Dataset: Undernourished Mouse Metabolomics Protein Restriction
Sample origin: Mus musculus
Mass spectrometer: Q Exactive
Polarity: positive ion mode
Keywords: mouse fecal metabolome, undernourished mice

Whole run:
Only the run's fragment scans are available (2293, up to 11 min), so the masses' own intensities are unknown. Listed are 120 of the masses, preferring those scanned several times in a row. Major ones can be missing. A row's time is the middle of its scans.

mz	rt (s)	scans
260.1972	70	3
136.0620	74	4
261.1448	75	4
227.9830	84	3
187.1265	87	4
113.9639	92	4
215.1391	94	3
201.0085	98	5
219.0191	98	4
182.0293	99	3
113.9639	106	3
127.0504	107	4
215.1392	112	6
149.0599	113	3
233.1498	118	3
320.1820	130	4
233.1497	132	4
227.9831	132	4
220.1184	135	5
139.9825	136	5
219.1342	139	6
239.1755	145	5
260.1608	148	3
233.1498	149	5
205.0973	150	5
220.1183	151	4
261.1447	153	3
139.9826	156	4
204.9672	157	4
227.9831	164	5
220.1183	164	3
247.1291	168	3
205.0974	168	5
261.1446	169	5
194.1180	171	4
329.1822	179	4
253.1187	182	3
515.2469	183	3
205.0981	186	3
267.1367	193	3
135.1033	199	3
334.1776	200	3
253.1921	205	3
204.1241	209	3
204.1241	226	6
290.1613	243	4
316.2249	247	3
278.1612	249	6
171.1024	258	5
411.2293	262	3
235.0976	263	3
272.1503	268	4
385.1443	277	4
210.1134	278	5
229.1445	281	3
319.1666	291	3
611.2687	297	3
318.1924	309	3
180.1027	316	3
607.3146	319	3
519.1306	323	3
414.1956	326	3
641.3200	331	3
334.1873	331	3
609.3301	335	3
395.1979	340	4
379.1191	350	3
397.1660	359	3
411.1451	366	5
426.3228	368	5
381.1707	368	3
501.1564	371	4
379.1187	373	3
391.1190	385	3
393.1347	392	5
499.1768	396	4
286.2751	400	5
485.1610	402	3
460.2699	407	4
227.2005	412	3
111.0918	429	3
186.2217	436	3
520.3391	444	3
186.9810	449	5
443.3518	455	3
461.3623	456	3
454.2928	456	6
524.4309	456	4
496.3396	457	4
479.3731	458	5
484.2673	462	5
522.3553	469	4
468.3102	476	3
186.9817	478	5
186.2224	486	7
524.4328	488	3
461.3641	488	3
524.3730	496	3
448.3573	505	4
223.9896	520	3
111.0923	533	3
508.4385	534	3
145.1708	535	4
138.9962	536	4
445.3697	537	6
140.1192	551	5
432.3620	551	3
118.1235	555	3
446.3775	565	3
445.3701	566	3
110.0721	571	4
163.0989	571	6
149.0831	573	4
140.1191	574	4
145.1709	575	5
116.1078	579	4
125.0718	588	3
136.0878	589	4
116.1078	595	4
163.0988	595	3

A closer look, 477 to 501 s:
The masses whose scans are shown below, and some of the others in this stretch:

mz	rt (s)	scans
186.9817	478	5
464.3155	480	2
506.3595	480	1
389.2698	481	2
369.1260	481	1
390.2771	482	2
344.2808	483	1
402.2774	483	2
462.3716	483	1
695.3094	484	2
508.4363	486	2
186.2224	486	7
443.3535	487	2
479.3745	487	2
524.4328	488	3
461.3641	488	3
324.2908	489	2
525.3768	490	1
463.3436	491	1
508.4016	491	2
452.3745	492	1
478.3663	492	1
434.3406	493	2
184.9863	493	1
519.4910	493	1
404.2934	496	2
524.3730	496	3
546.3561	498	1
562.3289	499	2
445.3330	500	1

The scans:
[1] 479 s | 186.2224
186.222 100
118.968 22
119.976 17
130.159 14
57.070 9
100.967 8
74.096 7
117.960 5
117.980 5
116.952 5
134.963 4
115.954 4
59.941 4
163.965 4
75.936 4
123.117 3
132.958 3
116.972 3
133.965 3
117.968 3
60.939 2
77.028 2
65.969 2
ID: Mass differences fit C4H8 to 130.159. Composition C12H28N+; not identified further.

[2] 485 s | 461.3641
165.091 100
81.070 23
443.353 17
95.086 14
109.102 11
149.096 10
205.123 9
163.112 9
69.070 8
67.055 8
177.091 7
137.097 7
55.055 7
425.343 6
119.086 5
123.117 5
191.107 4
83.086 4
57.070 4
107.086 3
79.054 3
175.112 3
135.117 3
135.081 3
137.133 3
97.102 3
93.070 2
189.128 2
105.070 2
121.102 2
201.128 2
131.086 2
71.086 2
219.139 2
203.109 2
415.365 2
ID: Assigned product ions: 443.353 C29H47O3+, 165.091 C10H13O2+, 149.096 C10H13O+, 109.102 C8H13+, 95.086 C7H11+, 81.070 C6H9+. Composition C29H49O4+; not identified further. Likely class: Prenol lipids.

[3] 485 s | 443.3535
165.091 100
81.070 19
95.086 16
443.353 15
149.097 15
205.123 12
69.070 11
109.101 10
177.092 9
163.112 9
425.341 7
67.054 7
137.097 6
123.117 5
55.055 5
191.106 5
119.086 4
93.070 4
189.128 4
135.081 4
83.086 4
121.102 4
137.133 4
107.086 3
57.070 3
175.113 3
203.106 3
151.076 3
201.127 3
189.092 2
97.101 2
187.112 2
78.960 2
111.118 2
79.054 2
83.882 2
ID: Peaks explained: 165.091 C10H13O2+, 95.086 C7H11+, 81.070 C6H9+. Composition C29H47O3+; not identified further. Likely class: Prenol lipids.

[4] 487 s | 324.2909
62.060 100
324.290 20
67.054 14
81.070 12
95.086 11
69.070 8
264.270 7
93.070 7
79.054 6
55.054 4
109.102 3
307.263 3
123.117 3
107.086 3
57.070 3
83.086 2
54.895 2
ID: Lipid NAE 18:2 (C20H37NO2, [M+H]+); chains and positions are not fixed.

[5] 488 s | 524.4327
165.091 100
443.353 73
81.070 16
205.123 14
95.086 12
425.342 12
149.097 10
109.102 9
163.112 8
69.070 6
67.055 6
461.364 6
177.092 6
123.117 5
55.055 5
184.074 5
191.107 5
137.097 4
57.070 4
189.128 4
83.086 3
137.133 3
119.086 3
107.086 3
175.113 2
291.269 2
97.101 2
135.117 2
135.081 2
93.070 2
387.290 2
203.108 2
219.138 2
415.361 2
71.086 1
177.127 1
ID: Fragment formulas: 443.353 C29H47O3+, 165.091 C10H13O2+. Ion C31H58NO5+, likely [M+NH4]+ of C31H54O5; structure open. Likely class: Prenol lipids.

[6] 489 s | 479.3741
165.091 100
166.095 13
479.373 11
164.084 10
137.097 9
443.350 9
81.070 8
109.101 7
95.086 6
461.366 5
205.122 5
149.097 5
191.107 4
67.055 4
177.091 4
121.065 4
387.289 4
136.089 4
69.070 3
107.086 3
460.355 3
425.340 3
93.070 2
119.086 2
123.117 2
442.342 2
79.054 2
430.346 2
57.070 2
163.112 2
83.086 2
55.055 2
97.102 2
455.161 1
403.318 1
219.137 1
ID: Ion C29H51O5+, likely [M+H]+ of C29H50O5; structure open. Likely class: Prenol lipids.

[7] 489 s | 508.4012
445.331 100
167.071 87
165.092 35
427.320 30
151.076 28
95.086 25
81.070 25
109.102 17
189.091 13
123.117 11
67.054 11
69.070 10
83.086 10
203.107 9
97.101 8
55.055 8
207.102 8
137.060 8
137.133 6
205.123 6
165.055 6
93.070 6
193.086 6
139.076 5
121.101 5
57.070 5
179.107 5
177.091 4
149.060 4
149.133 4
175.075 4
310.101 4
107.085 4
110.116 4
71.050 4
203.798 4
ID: Ion C30H54NO5+, likely [M+NH4]+ of C30H50O5; structure open. This scan alone may not settle the call.

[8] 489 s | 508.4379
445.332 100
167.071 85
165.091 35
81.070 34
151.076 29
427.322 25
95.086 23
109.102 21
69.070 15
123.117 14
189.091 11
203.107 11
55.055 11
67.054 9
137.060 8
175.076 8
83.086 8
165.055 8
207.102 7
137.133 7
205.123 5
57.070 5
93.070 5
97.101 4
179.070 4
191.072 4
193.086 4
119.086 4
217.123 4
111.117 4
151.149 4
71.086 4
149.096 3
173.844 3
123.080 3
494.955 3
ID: Ion C31H58NO4+, likely [M+NH4]+ of C31H54O4; structure open. This scan alone may not settle the call.

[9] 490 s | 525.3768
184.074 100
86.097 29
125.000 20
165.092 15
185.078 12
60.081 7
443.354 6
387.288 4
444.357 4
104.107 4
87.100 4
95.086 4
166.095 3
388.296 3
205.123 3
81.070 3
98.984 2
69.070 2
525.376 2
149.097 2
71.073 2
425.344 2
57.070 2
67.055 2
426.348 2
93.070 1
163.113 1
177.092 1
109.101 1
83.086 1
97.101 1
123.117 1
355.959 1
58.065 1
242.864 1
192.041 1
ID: Composition C26H55NO7P+; not identified further. The selected precursor is its M+1 isotope peak.

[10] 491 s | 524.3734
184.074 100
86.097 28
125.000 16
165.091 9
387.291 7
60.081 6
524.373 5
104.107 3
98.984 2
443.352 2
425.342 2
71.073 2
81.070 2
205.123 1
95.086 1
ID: Fragment formulas: 184.074 C5H15NO4P+, 165.091 C10H13O2+, 125.000 C2H6O4P+, 86.097 C5H12N+. Lipid: LPC 18:0 (C26H54NO7P, [M+H]+).

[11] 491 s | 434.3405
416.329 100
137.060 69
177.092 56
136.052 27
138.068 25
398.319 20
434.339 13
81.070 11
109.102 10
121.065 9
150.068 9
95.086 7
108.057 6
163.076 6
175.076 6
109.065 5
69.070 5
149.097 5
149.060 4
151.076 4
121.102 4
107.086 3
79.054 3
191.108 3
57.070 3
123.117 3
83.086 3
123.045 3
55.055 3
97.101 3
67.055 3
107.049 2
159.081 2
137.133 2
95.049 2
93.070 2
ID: Mass differences fit H2O to 416.329, 2 H2O to 398.319. Tentative formulas, best first: C25H44N3O3+, score 0.73. Top candidate: [M+H]+ of C25H43N3O3. Under C25H44N3O3+: assigned product ions: 416.329 C25H42N3O2+, 398.319 C25H40N3O+, 177.092 C11H13O2+, 137.060 C8H9O2+, 109.102 C8H13+, 81.070 C6H9+. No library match.

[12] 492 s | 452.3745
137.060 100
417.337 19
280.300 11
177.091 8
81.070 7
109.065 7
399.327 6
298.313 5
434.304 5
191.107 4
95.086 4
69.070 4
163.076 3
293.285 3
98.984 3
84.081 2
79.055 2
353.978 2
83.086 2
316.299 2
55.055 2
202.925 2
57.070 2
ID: Mass differences fit H2O + NH3 to 417.337. Peaks explained: 417.337 C27H45O3+, 280.300 C19H38N+, 137.060 C8H9O2+. Best ion formula, uncertain: C27H50NO4+.

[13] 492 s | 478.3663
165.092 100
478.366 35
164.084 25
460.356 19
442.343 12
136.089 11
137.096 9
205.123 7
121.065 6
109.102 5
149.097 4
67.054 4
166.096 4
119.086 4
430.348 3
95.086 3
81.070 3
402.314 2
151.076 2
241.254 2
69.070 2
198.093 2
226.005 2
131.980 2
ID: Mass differences fit H2O to 460.356, 2 H2O to 442.343. Tentative formulas, best first: C27H48N3O4+, score 0.48. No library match.

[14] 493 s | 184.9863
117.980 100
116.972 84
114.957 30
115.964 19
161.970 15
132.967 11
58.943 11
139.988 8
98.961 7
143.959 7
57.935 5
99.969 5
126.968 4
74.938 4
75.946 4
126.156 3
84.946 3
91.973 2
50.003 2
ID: Reads as inorganic or metal-containing ion.

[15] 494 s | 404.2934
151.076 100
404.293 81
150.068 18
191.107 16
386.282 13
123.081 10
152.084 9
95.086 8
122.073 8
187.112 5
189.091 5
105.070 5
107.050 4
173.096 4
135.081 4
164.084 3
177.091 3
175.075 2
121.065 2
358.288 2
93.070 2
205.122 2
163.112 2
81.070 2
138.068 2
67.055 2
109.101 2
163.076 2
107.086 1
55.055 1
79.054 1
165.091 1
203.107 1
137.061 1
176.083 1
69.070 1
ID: Mass differences fit H2O to 386.282. Fragments with one fitting formula: 105.070 C8H9+, 95.086 C7H11+. Tentative formulas, best first: C21H43NO4P+, score 0.36; C23H38N3O3+, score 0.34. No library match.

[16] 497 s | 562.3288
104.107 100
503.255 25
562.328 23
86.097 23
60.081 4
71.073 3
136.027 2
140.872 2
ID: Comes out with scan 10, and together they fit one molecule, C26H54NO7P, as [M+H]+ there and [M+K]+ here. Mass differences fit C3H9N to 503.255. Tentatively the lipid LPC 18:0 (C26H54NO7P, [M+K]+).

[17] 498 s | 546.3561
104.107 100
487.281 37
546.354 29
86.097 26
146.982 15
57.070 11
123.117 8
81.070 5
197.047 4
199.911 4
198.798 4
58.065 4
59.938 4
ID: Comes out with scan 10, and together they fit one molecule, C26H54NO7P, as [M+H]+ there and [M+Na]+ here. That would make the ion C26H54NNaO7P+.

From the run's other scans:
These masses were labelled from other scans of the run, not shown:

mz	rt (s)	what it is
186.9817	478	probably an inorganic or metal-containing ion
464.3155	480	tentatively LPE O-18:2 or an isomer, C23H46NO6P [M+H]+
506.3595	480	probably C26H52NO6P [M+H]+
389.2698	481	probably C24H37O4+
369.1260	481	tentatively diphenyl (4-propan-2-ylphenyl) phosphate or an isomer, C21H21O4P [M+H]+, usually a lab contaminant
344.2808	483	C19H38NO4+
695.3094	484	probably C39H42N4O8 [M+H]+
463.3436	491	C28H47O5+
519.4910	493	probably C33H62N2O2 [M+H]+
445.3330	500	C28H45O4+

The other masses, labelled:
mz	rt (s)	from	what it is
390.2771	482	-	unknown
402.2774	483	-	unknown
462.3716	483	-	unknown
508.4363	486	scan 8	probably C31H54O4 [M+NH4]+
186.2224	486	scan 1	probably C12H28N+
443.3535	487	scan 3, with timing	probably [M+H-2H2O]+ of the molecule that gives 479.3745 (C29H50O5)
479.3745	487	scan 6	probably C29H50O5 [M+H]+
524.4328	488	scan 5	probably C31H54O5 [M+NH4]+
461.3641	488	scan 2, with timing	probably [M+H-H2O]+ of the molecule that gives 479.3745 (C29H50O5)
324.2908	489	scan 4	NAE 18:2, C20H37NO2 [M+H]+
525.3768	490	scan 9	perhaps an isotope peak of C26H55NO7P+
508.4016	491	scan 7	probably C30H50O5 [M+NH4]+
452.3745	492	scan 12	tentatively C27H50NO4+
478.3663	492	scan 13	unknown
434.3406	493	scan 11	unknown
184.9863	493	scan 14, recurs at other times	probably an inorganic or metal-containing ion (perhaps background, or a peak's tail)
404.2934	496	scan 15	unknown
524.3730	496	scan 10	LPC 18:0, C26H54NO7P [M+H]+
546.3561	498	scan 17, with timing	probably [M+Na]+ of the molecule that gives 524.3730 (LPC 18:0)
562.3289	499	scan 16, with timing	probably [M+K]+ of the molecule that gives 524.3730 (LPC 18:0)

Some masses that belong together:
- At 487 s, 3 masses probably come from one molecule, C29H50O5: 479.3745 [M+H]+, 461.3641 [M+H-H2O]+ and 443.3535 [M+H-2H2O]+.
- At 496 s, 3 masses probably come from one molecule, LPC 18:0 (C26H54NO7P): 524.3730 [M+H]+, 546.3561 [M+Na]+ and 562.3289 [M+K]+.